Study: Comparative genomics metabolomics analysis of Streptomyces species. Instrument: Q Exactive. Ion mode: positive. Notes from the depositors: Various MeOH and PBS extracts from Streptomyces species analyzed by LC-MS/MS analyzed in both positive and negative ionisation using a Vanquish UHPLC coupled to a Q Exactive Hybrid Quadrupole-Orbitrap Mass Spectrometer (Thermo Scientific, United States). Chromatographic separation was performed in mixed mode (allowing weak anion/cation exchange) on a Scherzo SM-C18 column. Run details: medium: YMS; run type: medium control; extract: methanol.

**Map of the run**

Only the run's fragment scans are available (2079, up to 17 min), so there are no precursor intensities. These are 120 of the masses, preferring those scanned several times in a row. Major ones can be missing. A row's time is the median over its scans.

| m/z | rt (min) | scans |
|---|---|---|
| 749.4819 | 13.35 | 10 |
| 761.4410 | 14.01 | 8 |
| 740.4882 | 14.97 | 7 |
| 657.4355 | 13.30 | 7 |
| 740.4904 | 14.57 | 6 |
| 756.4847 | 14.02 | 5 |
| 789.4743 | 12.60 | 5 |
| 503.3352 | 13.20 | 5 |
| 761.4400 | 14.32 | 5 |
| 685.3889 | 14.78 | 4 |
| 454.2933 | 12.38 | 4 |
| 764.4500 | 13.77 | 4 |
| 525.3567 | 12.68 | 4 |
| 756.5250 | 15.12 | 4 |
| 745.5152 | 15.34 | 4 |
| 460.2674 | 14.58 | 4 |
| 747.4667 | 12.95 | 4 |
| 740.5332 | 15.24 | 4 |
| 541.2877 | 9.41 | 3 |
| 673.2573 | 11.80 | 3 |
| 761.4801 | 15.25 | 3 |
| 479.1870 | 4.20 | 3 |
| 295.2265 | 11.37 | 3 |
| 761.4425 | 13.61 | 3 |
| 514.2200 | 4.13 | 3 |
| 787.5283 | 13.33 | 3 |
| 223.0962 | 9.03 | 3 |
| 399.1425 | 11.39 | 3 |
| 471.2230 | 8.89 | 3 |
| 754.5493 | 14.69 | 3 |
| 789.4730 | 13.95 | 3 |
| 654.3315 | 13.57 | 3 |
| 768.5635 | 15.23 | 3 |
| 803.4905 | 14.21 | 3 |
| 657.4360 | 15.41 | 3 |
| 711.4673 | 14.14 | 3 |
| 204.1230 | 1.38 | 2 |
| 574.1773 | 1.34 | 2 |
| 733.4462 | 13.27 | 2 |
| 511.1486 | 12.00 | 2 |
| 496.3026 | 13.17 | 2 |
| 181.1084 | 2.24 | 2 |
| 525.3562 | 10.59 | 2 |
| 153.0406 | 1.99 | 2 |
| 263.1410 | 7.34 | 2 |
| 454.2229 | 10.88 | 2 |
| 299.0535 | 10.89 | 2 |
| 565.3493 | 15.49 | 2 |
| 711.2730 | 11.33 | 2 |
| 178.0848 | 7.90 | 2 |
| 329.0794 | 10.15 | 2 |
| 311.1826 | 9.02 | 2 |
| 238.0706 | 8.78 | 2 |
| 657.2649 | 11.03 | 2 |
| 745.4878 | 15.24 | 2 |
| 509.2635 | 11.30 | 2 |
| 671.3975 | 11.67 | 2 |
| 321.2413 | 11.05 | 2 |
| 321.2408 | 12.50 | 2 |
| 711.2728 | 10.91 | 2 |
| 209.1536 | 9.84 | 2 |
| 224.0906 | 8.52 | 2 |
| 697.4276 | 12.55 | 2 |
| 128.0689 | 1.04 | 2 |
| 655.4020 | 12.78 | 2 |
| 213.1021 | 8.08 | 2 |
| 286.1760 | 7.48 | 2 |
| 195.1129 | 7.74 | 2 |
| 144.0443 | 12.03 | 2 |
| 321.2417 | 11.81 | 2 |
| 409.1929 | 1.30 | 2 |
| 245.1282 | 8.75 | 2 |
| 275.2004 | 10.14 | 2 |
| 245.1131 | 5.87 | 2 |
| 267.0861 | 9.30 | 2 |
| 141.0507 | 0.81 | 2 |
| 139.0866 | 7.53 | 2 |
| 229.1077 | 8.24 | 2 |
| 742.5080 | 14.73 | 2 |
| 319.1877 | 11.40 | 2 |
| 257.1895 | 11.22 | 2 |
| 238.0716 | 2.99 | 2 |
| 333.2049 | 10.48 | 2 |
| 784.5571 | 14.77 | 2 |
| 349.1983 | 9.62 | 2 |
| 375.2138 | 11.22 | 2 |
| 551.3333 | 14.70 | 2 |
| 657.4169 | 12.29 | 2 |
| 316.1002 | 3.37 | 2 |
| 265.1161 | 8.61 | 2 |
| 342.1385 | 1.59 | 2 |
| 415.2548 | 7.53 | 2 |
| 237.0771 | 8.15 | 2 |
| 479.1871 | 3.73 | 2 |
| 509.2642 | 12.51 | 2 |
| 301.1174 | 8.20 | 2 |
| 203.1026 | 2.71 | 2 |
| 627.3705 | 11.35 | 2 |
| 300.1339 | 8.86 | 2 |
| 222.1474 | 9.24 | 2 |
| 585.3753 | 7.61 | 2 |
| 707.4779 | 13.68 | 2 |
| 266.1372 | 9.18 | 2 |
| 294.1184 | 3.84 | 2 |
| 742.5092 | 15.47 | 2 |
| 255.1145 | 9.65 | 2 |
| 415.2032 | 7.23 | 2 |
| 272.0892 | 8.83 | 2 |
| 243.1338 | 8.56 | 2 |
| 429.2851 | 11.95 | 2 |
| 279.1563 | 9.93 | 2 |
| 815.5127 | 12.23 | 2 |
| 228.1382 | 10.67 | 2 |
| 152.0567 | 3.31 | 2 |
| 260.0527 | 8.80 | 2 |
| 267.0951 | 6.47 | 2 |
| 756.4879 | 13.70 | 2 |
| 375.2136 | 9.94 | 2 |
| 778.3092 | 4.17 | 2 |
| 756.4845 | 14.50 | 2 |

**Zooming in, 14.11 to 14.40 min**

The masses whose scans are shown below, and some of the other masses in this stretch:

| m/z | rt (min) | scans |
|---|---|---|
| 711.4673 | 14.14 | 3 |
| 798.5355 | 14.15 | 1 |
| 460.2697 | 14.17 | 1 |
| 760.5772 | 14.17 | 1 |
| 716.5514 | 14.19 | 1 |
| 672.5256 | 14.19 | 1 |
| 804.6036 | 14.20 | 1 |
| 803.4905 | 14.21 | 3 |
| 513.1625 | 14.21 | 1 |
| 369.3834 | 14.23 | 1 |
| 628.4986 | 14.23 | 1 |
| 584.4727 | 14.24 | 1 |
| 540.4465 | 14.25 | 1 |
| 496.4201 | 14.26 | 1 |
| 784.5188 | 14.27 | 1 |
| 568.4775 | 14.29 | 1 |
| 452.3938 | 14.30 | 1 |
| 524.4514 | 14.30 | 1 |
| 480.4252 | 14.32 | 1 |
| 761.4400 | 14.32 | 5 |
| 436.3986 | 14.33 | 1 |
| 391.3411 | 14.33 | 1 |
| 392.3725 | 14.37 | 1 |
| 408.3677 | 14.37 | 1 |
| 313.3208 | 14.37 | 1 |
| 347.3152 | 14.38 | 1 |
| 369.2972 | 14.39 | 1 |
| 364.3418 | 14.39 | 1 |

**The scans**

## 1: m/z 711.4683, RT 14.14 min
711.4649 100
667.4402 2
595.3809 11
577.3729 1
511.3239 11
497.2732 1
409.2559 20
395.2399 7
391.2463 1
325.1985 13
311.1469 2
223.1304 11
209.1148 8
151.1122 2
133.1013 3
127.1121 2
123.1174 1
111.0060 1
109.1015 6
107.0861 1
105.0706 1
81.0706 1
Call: Small ions: 151.1122 C10H15O+, 133.1013 C10H13+, 127.1121 C8H15O+, 109.1015 C8H13+, 107.0861 C8H11+.

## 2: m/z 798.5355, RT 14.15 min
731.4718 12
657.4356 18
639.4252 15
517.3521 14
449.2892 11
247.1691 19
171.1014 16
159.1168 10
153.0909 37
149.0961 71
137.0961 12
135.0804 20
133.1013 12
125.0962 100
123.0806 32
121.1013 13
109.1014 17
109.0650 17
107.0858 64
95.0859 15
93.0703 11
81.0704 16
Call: Tentatively CCC(=O)OC1(CO)OC(C2CC(C)C(C3(C)CCC(C4(C)CC(C)C5(OC(CC6CCC(C)C(C(C)C(=O)O)O6)CC(OC)C5C)O4)O3)O2)C(C)CC1C or a related isomer (C43H72O12, [M+NH4]+). (p = 0.51).
Fragment ions:
- 81.0704 = C6H9+
- 93.0703 = C7H9+
- 95.0859 = C7H11+
- 107.0858 = C8H11+
- 109.0650 = C7H9O+
- 109.1014 = C8H13+
- 121.1013 = C9H13+
- 123.0806 = C8H11O+
- 125.0962 = C8H13O+
- 133.1013 = C10H13+
- 135.0804 = C9H11O+
- 137.0961 = C9H13O+
- 149.0961 = C10H13O+
- 153.0909 = C9H13O2+
- 159.1168 = C12H15+
- 171.1014 = C9H15O3+
- 247.1691 = C16H23O2+
- 449.2892 = C26H41O6+
- 517.3521 = C31H49O6+
- 731.4718 = C42H67O10+

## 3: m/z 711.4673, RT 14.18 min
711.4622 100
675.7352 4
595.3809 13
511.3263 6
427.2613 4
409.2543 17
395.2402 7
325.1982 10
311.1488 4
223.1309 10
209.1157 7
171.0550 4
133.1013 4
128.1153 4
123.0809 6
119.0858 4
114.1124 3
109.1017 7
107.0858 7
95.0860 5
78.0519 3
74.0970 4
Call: Small ions: 133.1013 C10H13+, 123.0809 C8H11O+, 119.0858 C9H11+, 109.1017 C8H13+, 107.0858 C8H11+, 95.0860 C7H11+, 74.0970 C4H12N+.

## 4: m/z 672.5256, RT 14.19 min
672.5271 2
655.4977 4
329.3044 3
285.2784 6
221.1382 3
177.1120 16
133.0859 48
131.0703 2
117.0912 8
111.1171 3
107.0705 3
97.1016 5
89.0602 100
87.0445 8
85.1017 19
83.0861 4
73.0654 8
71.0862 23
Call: Tentatively CCCCCCCCCCCCCCOCCOCCOCCOCCOCCOCCOCCOCCOCCOCCO or a related isomer (C34H70O11, [M+NH4]+). (p = 0.58). Class: Organooxygen compounds.
Fragment ions:
- 71.0862 = C5H11+
- 73.0654 = C4H9O+
- 83.0861 = C6H11+
- 85.1017 = C6H13+
- 87.0445 = C4H7O2+
- 89.0602 = C4H9O2+
- 97.1016 = C7H13+
- 117.0912 = C6H13O2+
- 133.0859 = C6H13O3+
- 177.1120 = C8H17O4+
- 285.2784 = C18H37O2+
- 672.5271 = C34H74NO11+ precursor

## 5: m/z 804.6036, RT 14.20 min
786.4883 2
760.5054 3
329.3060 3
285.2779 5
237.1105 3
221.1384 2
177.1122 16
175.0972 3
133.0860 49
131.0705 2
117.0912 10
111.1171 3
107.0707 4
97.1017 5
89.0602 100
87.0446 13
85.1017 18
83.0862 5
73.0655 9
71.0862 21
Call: C40H86NO14+; most likely C40H82O14 as [M+NH4]+. No structure assigned. (p = 0.92). Class: Organooxygen compounds.
Fragment ions:
- 71.0862 = C5H11+
- 73.0655 = C4H9O+
- 83.0862 = C6H11+
- 85.1017 = C6H13+
- 87.0446 = C4H7O2+
- 89.0602 = C4H9O2+
- 97.1017 = C7H13+
- 117.0912 = C6H13O2+
- 133.0860 = C6H13O3+
- 177.1122 = C8H17O4+
Candidates for C40H82O14 [M+NH4]+, with the chance of each:
- CCCCCCCCCCCCCCOCCOCCOCCOCCOCCOCCOCCOCCOCCOCCOCCOCCOCCO (0.49)
- none of these (0.51)

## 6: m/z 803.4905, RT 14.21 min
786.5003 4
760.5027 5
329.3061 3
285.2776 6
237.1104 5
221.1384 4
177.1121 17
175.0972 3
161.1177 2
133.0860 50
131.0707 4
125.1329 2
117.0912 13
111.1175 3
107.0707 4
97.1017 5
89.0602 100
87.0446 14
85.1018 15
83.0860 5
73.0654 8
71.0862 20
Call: Comes out with scan 2, and together they fit one molecule, C43H72O12, as [M+NH4]+ there and [M+Na]+ here. From this scan alone: Tentatively COC(=O)C(C)C1OC(CC2CC(OC)C(C)C3(O2)OC(C)(C2CCC(C)(C4OC(C5OC(O)(COC(C)=O)C(C)CC5C)CC4C)O2)CC3C)CCC1C or a related isomer (C43H72O12, [M+Na]+). Another ion of the same compound would help confirm this. (p = 0.50).
Fragment ions:
- 71.0862 = C5H11+
- 73.0654 = C4H9O+
- 83.0860 = C6H11+
- 85.1018 = C6H13+
- 87.0446 = C4H7O2+
- 97.1017 = C7H13+
- 117.0912 = C6H13O2+
- 237.1104 = C11H18NaO4+

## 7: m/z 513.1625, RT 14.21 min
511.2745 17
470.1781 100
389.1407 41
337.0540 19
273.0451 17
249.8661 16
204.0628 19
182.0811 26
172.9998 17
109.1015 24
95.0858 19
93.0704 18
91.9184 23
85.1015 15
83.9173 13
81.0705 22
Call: Best ion formula, uncertain: C27H26N2NaO7+. Another ion of the same compound would help confirm this.

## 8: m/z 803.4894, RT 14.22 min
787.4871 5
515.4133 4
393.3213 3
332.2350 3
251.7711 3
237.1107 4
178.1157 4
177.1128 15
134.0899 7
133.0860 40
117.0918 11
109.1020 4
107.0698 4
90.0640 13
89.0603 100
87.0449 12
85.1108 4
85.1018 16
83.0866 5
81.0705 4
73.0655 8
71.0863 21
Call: Appears at about the same time as scan 2, and together they fit one molecule, C43H72O12, as [M+NH4]+ there and [M+Na]+ here. The ion is then C43H72NaO12+.
Fragment ions:
- 71.0863 = C5H11+
- 73.0655 = C4H9O+
- 83.0866 = C6H11+
- 85.1018 = C6H13+
- 87.0449 = C4H7O2+
- 107.0698 = C4H11O3+
- 117.0918 = C6H13O2+
- 237.1107 = C11H18NaO4+

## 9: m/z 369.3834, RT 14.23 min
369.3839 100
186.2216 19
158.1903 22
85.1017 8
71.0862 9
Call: [M+H]+ of C23H48N2O; probably 1-decyl-3-dodecylurea, CCCCCCCCCCCCNC(=O)NCCCCCCCCCC or a near isomer. (p = 0.73). Class: Organic carbonic acids and derivatives.
Fragment ions:
- 71.0862 = C5H11+
- 85.1017 = C6H13+
- 158.1903 = C10H24N+
- 186.2216 = C12H28N+ (loss of C11H21NO)
- 369.3839 = C23H49N2O+ precursor

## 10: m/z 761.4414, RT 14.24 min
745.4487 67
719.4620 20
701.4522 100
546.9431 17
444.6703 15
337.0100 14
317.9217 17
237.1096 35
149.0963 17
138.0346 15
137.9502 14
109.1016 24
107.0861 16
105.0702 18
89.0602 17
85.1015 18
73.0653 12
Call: Best ion formula, uncertain: C40H66NaO12+. Another ion of the same compound would help confirm this.

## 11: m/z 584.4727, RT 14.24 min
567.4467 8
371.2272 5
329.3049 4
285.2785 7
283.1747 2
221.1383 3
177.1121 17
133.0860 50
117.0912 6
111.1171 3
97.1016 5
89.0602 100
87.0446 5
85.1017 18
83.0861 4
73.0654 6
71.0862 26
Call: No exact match. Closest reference: Polidocanol, CCCCCCCCCCCCOCCOCCOCCOCCOCCOCCOCCOCCOCCO ([M+NH4]+ 600.4681), shifted by -15.9949 (-O). That gives C30H62O9 ([M+NH4]+). Most simply one oxygen fewer (a deoxy form), position undetermined. The scaffold is a hypothesis.
Fragment ions:
- 71.0862 = C5H11+
- 73.0654 = C4H9O+
- 83.0861 = C6H11+
- 85.1017 = C6H13+
- 87.0446 = C4H7O2+
- 89.0602 = C4H9O2+
- 97.1016 = C7H13+
- 111.1171 = C8H15+
- 117.0912 = C6H13O2+
- 133.0860 = C6H13O3+
- 177.1121 = C8H17O4+
- 221.1383 = C10H21O5+
- 283.1747 = C12H27O7+
- 285.2785 = C18H37O2+
- 371.2272 = C16H35O9+
- 567.4467 = C30H63O9+ (loss of NH3)

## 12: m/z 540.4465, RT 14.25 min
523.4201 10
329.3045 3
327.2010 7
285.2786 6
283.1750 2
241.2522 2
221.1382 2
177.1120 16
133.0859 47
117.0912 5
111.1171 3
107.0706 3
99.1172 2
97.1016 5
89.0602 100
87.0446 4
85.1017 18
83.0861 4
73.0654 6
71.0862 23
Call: Tentatively CCCCCCCCCCCCCCOCCOCCOCCOCCOCCOCCOCCO or a related isomer (C28H58O8, [M+NH4]+). (p = 0.53). Class: Organooxygen compounds.
Fragment ions:
- 71.0862 = C5H11+
- 73.0654 = C4H9O+
- 83.0861 = C6H11+
- 85.1017 = C6H13+
- 97.1016 = C7H13+
- 117.0912 = C6H13O2+
- 285.2786 = C18H37O2+
- 327.2010 = C14H31O8+
- 523.4201 = C28H59O8+ (loss of NH3)

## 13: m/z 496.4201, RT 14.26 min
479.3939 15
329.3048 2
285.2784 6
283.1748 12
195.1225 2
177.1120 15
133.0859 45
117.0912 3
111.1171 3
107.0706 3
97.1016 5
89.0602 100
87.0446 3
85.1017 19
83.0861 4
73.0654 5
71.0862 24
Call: Tentatively 3,6,9,12,15,18-Hexaoxadotriacontan-1-ol, CCCCCCCCCCCCCCOCCOCCOCCOCCOCCOCCO or a related isomer (C26H54O7, [M+NH4]+). (p = 0.57). Class: Organooxygen compounds.
Fragment ions:
- 71.0862 = C5H11+
- 73.0654 = C4H9O+
- 85.1017 = C6H13+
- 97.1016 = C7H13+
- 283.1748 = C12H27O7+
- 479.3939 = C26H55O7+ (loss of NH3)

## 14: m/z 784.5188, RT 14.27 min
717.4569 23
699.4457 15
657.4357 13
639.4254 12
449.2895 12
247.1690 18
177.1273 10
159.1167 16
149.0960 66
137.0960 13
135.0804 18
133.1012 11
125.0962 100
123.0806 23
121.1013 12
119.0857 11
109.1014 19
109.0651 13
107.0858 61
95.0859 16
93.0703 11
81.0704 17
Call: Tentatively COC1CC(CC2CCC(C)C(C(C)C(=O)O)O2)OC2(OC(C)(C3CCC(C)(C4OC(C5OC(O)(COC(C)=O)C(C)CC5C)CC4C)O3)CC2C)C1C or a related isomer (C42H70O12, [M+NH4]+). (p = 0.52).
Fragment ions:
- 81.0704 = C6H9+
- 93.0703 = C7H9+
- 95.0859 = C7H11+
- 107.0858 = C8H11+
- 109.0651 = C7H9O+
- 109.1014 = C8H13+
- 119.0857 = C9H11+
- 121.1013 = C9H13+
- 123.0806 = C8H11O+
- 125.0962 = C8H13O+
- 133.1012 = C10H13+
- 135.0804 = C9H11O+
- 137.0960 = C9H13O+
- 149.0960 = C10H13O+
- 159.1167 = C12H15+
- 177.1273 = C12H17O+
- 247.1690 = C16H23O2+
- 449.2895 = C26H41O6+
- 639.4254 = C39H59O7+
- 657.4357 = C39H61O8+
- 699.4457 = C41H63O9+
- 717.4569 = C41H65O10+
Candidates for C42H70O12 [M+NH4]+, with the chance of each:
- COC1CC(CC2CCC(C)C(C(C)C(=O)O)O2)OC2(OC(C)(C3CCC(C)(C4OC(C5OC(O)(COC(C)=O)C(C)CC5C)CC4C)O3)CC2C)C1C (0.39)
- none of these (0.61)

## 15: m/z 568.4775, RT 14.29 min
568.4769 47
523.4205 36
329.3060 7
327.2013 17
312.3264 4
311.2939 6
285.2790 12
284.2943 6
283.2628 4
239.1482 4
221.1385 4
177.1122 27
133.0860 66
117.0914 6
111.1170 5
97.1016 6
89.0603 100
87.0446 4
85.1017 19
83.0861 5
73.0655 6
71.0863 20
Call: Tentatively CCCCCCCCCCCCCCCCOCCOCCOCCOCCOCCOCCOCCO or a related isomer (C30H62O8, [M+NH4]+). (p = 0.62). Class: Organooxygen compounds. This scan alone may not settle the call.
Fragment ions:
- 71.0863 = C5H11+
- 73.0655 = C4H9O+
- 83.0861 = C6H11+
- 85.1017 = C6H13+
- 87.0446 = C4H7O2+
- 97.1016 = C7H13+
- 111.1170 = C8H15+
- 117.0914 = C6H13O2+
- 283.2628 = C18H35O2+
- 284.2943 = C18H38NO+
- 285.2790 = C18H37O2+
- 311.2939 = C20H39O2+
- 312.3264 = C20H42NO+
- 327.2013 = C14H31O8+
- 523.4205 = C28H59O8+ (loss of C2H7N)
- 568.4769 = C30H66NO8+ precursor

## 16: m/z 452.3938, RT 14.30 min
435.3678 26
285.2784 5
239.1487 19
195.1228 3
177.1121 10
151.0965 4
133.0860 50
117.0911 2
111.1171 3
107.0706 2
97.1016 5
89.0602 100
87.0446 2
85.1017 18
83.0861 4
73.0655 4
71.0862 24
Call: [M+NH4]+ of C24H50O6; probably CCCCCCCCCCCCCCOCCOCCOCCOCCOCCO or a near isomer. (p = 0.72). Class: Organooxygen compounds.
Fragment ions:
- 71.0862 = C5H11+
- 85.1017 = C6H13+
- 97.1016 = C7H13+
- 239.1487 = C10H23O6+
- 435.3678 = C24H51O6+ (loss of NH3)

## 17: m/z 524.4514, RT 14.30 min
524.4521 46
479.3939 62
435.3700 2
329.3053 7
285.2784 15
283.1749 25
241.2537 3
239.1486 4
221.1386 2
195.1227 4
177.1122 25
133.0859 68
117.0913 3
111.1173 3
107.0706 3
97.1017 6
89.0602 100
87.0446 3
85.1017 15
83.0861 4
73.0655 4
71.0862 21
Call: C28H62NO7+; most likely C28H58O7 as [M+NH4]+. No structure assigned. (p = 0.85).
Fragment ions:
- 71.0862 = C5H11+
- 73.0655 = C4H9O+
- 85.1017 = C6H13+
- 97.1017 = C7H13+
- 239.1486 = C10H23O6+
- 283.1749 = C12H27O7+
- 285.2784 = C18H37O2+
- 479.3939 = C26H55O7+ (loss of C2H7N)
- 524.4521 = C28H62NO7+ precursor
Candidates for C28H58O7 [M+NH4]+, with the chance of each:
- CCCCCCCCCCCCCCCCOCCOCCOCCOCCOCCOCCO (0.50)
- none of these (0.50)

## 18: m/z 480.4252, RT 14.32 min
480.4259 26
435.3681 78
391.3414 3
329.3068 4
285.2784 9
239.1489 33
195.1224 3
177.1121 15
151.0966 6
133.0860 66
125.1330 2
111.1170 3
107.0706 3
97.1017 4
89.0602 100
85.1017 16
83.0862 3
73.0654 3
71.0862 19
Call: Tentatively 2-[2-[2-[2-(2-hexadecoxyethoxy)ethoxy]ethoxy]ethoxy]ethanol, CCCCCCCCCCCCCCCCOCCOCCOCCOCCOCCO or a related isomer (C26H54O6, [M+NH4]+). (p = 0.56).
Fragment ions:
- 71.0862 = C5H11+
- 85.1017 = C6H13+
- 97.1017 = C7H13+
- 151.0966 = C6H15O4+
- 239.1489 = C10H23O6+
- 435.3681 = C24H51O6+ (loss of C2H7N)
- 480.4259 = C26H58NO6+ precursor

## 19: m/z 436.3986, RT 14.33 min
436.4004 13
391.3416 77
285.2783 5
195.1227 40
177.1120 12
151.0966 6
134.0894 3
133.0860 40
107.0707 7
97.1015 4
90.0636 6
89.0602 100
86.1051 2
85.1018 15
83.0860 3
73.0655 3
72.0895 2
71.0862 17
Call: Tentatively 2-[2-[2-(2-hexadecoxyethoxy)ethoxy]ethoxy]ethanol, CCCCCCCCCCCCCCCCOCCOCCOCCOCCO or a related isomer (C24H50O5, [M+NH4]+). (p = 0.59). Class: Organooxygen compounds.
Fragment ions:
- 71.0862 = C5H11+
- 85.1018 = C6H13+
- 107.0707 = C4H11O3+
- 151.0966 = C6H15O4+
- 195.1227 = C8H19O5+
- 391.3416 = C22H47O5+ (loss of C2H7N)
- 436.4004 = C24H54NO5+ precursor

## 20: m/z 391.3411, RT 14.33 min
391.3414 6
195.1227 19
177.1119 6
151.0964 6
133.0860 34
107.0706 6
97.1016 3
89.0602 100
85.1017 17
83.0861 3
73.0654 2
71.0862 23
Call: The ion is C22H47O5+. (p = 1.00). Class: Organooxygen compounds.
Fragment ions:
- 71.0862 = C5H11+
- 85.1017 = C6H13+
- 107.0706 = C4H11O3+
- 151.0964 = C6H15O4+
- 195.1227 = C8H19O5+ (loss of C14H28)
- 391.3414 = C22H47O5+ precursor

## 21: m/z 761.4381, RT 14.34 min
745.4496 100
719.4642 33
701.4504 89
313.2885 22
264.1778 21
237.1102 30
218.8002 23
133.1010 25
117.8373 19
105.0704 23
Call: Small ions: 133.1010 C10H13+, 105.0704 C8H9+.

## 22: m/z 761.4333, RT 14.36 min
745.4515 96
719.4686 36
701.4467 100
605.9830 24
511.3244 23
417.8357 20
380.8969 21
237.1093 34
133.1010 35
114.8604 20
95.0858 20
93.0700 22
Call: Small ions: 133.1010 C10H13+, 95.0858 C7H11+, 93.0700 C7H9+.

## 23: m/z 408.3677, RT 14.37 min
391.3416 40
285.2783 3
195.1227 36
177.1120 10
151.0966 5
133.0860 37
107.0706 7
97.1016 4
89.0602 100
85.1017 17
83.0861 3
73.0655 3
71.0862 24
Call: Tentatively 2-[2-[2-(2-tetradecoxyethoxy)ethoxy]ethoxy]ethanol, CCCCCCCCCCCCCCOCCOCCOCCOCCO or a related isomer (C22H46O5, [M+NH4]+). (p = 0.69). Class: Organooxygen compounds.
Fragment ions:
- 71.0862 = C5H11+
- 85.1017 = C6H13+
- 97.1016 = C7H13+
- 107.0706 = C4H11O3+
- 151.0966 = C6H15O4+
- 195.1227 = C8H19O5+
- 391.3416 = C22H47O5+ (loss of NH3)

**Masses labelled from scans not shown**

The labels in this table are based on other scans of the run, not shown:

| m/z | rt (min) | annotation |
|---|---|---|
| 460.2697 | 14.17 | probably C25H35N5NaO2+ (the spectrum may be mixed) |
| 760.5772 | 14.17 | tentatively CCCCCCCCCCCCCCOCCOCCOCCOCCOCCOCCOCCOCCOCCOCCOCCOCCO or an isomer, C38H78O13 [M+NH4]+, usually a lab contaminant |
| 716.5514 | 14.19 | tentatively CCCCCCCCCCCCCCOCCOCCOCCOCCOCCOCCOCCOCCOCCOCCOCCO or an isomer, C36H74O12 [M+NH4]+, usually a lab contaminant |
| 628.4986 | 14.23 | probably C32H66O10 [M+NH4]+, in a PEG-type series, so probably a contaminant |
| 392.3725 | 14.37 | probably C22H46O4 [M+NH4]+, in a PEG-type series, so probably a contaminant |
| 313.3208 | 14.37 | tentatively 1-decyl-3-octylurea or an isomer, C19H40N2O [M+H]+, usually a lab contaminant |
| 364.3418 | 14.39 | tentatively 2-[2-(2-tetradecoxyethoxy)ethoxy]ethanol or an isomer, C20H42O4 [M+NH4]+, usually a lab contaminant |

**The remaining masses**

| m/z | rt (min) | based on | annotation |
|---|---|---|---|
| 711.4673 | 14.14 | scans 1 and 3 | unknown |
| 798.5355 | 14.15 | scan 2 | tentatively CCC(=O)OC1(CO)OC(C2CC(C)C(C3(C)CCC(C4(C)CC(C)C5(OC(CC6CCC(C)C(C(C)C(=O)O)O6)CC(OC)C5C)O4)O3)O2)C(C)CC1C or an isomer, C43H72O12 [M+NH4]+ |
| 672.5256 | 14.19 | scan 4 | tentatively CCCCCCCCCCCCCCOCCOCCOCCOCCOCCOCCOCCOCCOCCOCCO or an isomer, C34H70O11 [M+NH4]+, usually a lab contaminant |
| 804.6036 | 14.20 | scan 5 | probably C40H82O14 [M+NH4]+, in a PEG-type series, so probably a contaminant |
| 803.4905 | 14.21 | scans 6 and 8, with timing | tentatively COC(=O)C(C)C1OC(CC2CC(OC)C(C)C3(O2)OC(C)(C2CCC(C)(C4OC(C5OC(O)(COC(C)=O)C(C)CC5C)CC4C)O2)CC3C)CCC1C or an isomer, C43H72O12 [M+Na]+, though it may just be [M+Na]+ of the molecule that gives 798.5355 (C43H72O12) |
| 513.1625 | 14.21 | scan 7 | tentatively C27H26N2NaO7+ |
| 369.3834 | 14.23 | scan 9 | likely 1-decyl-3-dodecylurea or an isomer, C23H48N2O [M+H]+, usually a lab contaminant |
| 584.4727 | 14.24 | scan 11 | probably C30H62O9 [M+NH4]+, in a PEG-type series, so probably a contaminant |
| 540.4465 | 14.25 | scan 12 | tentatively CCCCCCCCCCCCCCOCCOCCOCCOCCOCCOCCOCCO or an isomer, C28H58O8 [M+NH4]+, usually a lab contaminant |
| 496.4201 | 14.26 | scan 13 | tentatively 3,6,9,12,15,18-Hexaoxadotriacontan-1-ol or an isomer, C26H54O7 [M+NH4]+, usually a lab contaminant |
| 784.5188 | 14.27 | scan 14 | tentatively COC1CC(CC2CCC(C)C(C(C)C(=O)O)O2)OC2(OC(C)(C3CCC(C)(C4OC(C5OC(O)(COC(C)=O)C(C)CC5C)CC4C)O3)CC2C)C1C or an isomer, C42H70O12 [M+NH4]+ |
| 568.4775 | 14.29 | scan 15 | tentatively CCCCCCCCCCCCCCCCOCCOCCOCCOCCOCCOCCOCCO or an isomer, C30H62O8 [M+NH4]+, usually a lab contaminant |
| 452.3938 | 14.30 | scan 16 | likely CCCCCCCCCCCCCCOCCOCCOCCOCCOCCO or an isomer, C24H50O6 [M+NH4]+, usually a lab contaminant |
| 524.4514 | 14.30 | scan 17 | probably C28H58O7 [M+NH4]+, in a PEG-type series, so probably a contaminant |
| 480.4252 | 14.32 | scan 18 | tentatively 2-[2-[2-[2-(2-hexadecoxyethoxy)ethoxy]ethoxy]ethoxy]ethanol or an isomer, C26H54O6 [M+NH4]+, usually a lab contaminant |
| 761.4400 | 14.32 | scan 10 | tentatively C40H66NaO12+ |
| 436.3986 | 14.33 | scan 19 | tentatively 2-[2-[2-(2-hexadecoxyethoxy)ethoxy]ethoxy]ethanol or an isomer, C24H50O5 [M+NH4]+, usually a lab contaminant |
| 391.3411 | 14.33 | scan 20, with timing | probably [M+H]+ of the molecule that gives 408.3677 (C22H46O5), usually a lab contaminant |
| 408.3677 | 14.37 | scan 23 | tentatively 2-[2-[2-(2-tetradecoxyethoxy)ethoxy]ethoxy]ethanol or an isomer, C22H46O5 [M+NH4]+, usually a lab contaminant |
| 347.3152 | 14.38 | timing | probably [M+H]+ of the molecule that gives 364.3418 (tentatively 2-[2-(2-tetradecoxyethoxy)ethoxy]ethanol or an isomer), usually a lab contaminant |
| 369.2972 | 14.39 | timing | probably [M+Na]+ of the molecule that gives 364.3418 (tentatively 2-[2-(2-tetradecoxyethoxy)ethoxy]ethanol or an isomer), usually a lab contaminant |

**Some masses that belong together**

- At 14.37 min, 2 masses probably come from one molecule, tentatively 2-[2-[2-(2-tetradecoxyethoxy)ethoxy]ethoxy]ethanol or an isomer (C22H46O5), usually a lab contaminant: 408.3677 [M+NH4]+ and 391.3411 [M+H]+.
- At 14.39 min, 3 masses probably come from one molecule, tentatively 2-[2-(2-tetradecoxyethoxy)ethoxy]ethanol or an isomer (C20H42O4), usually a lab contaminant: 364.3418 [M+NH4]+, 347.3152 [M+H]+ and 369.2972 [M+Na]+.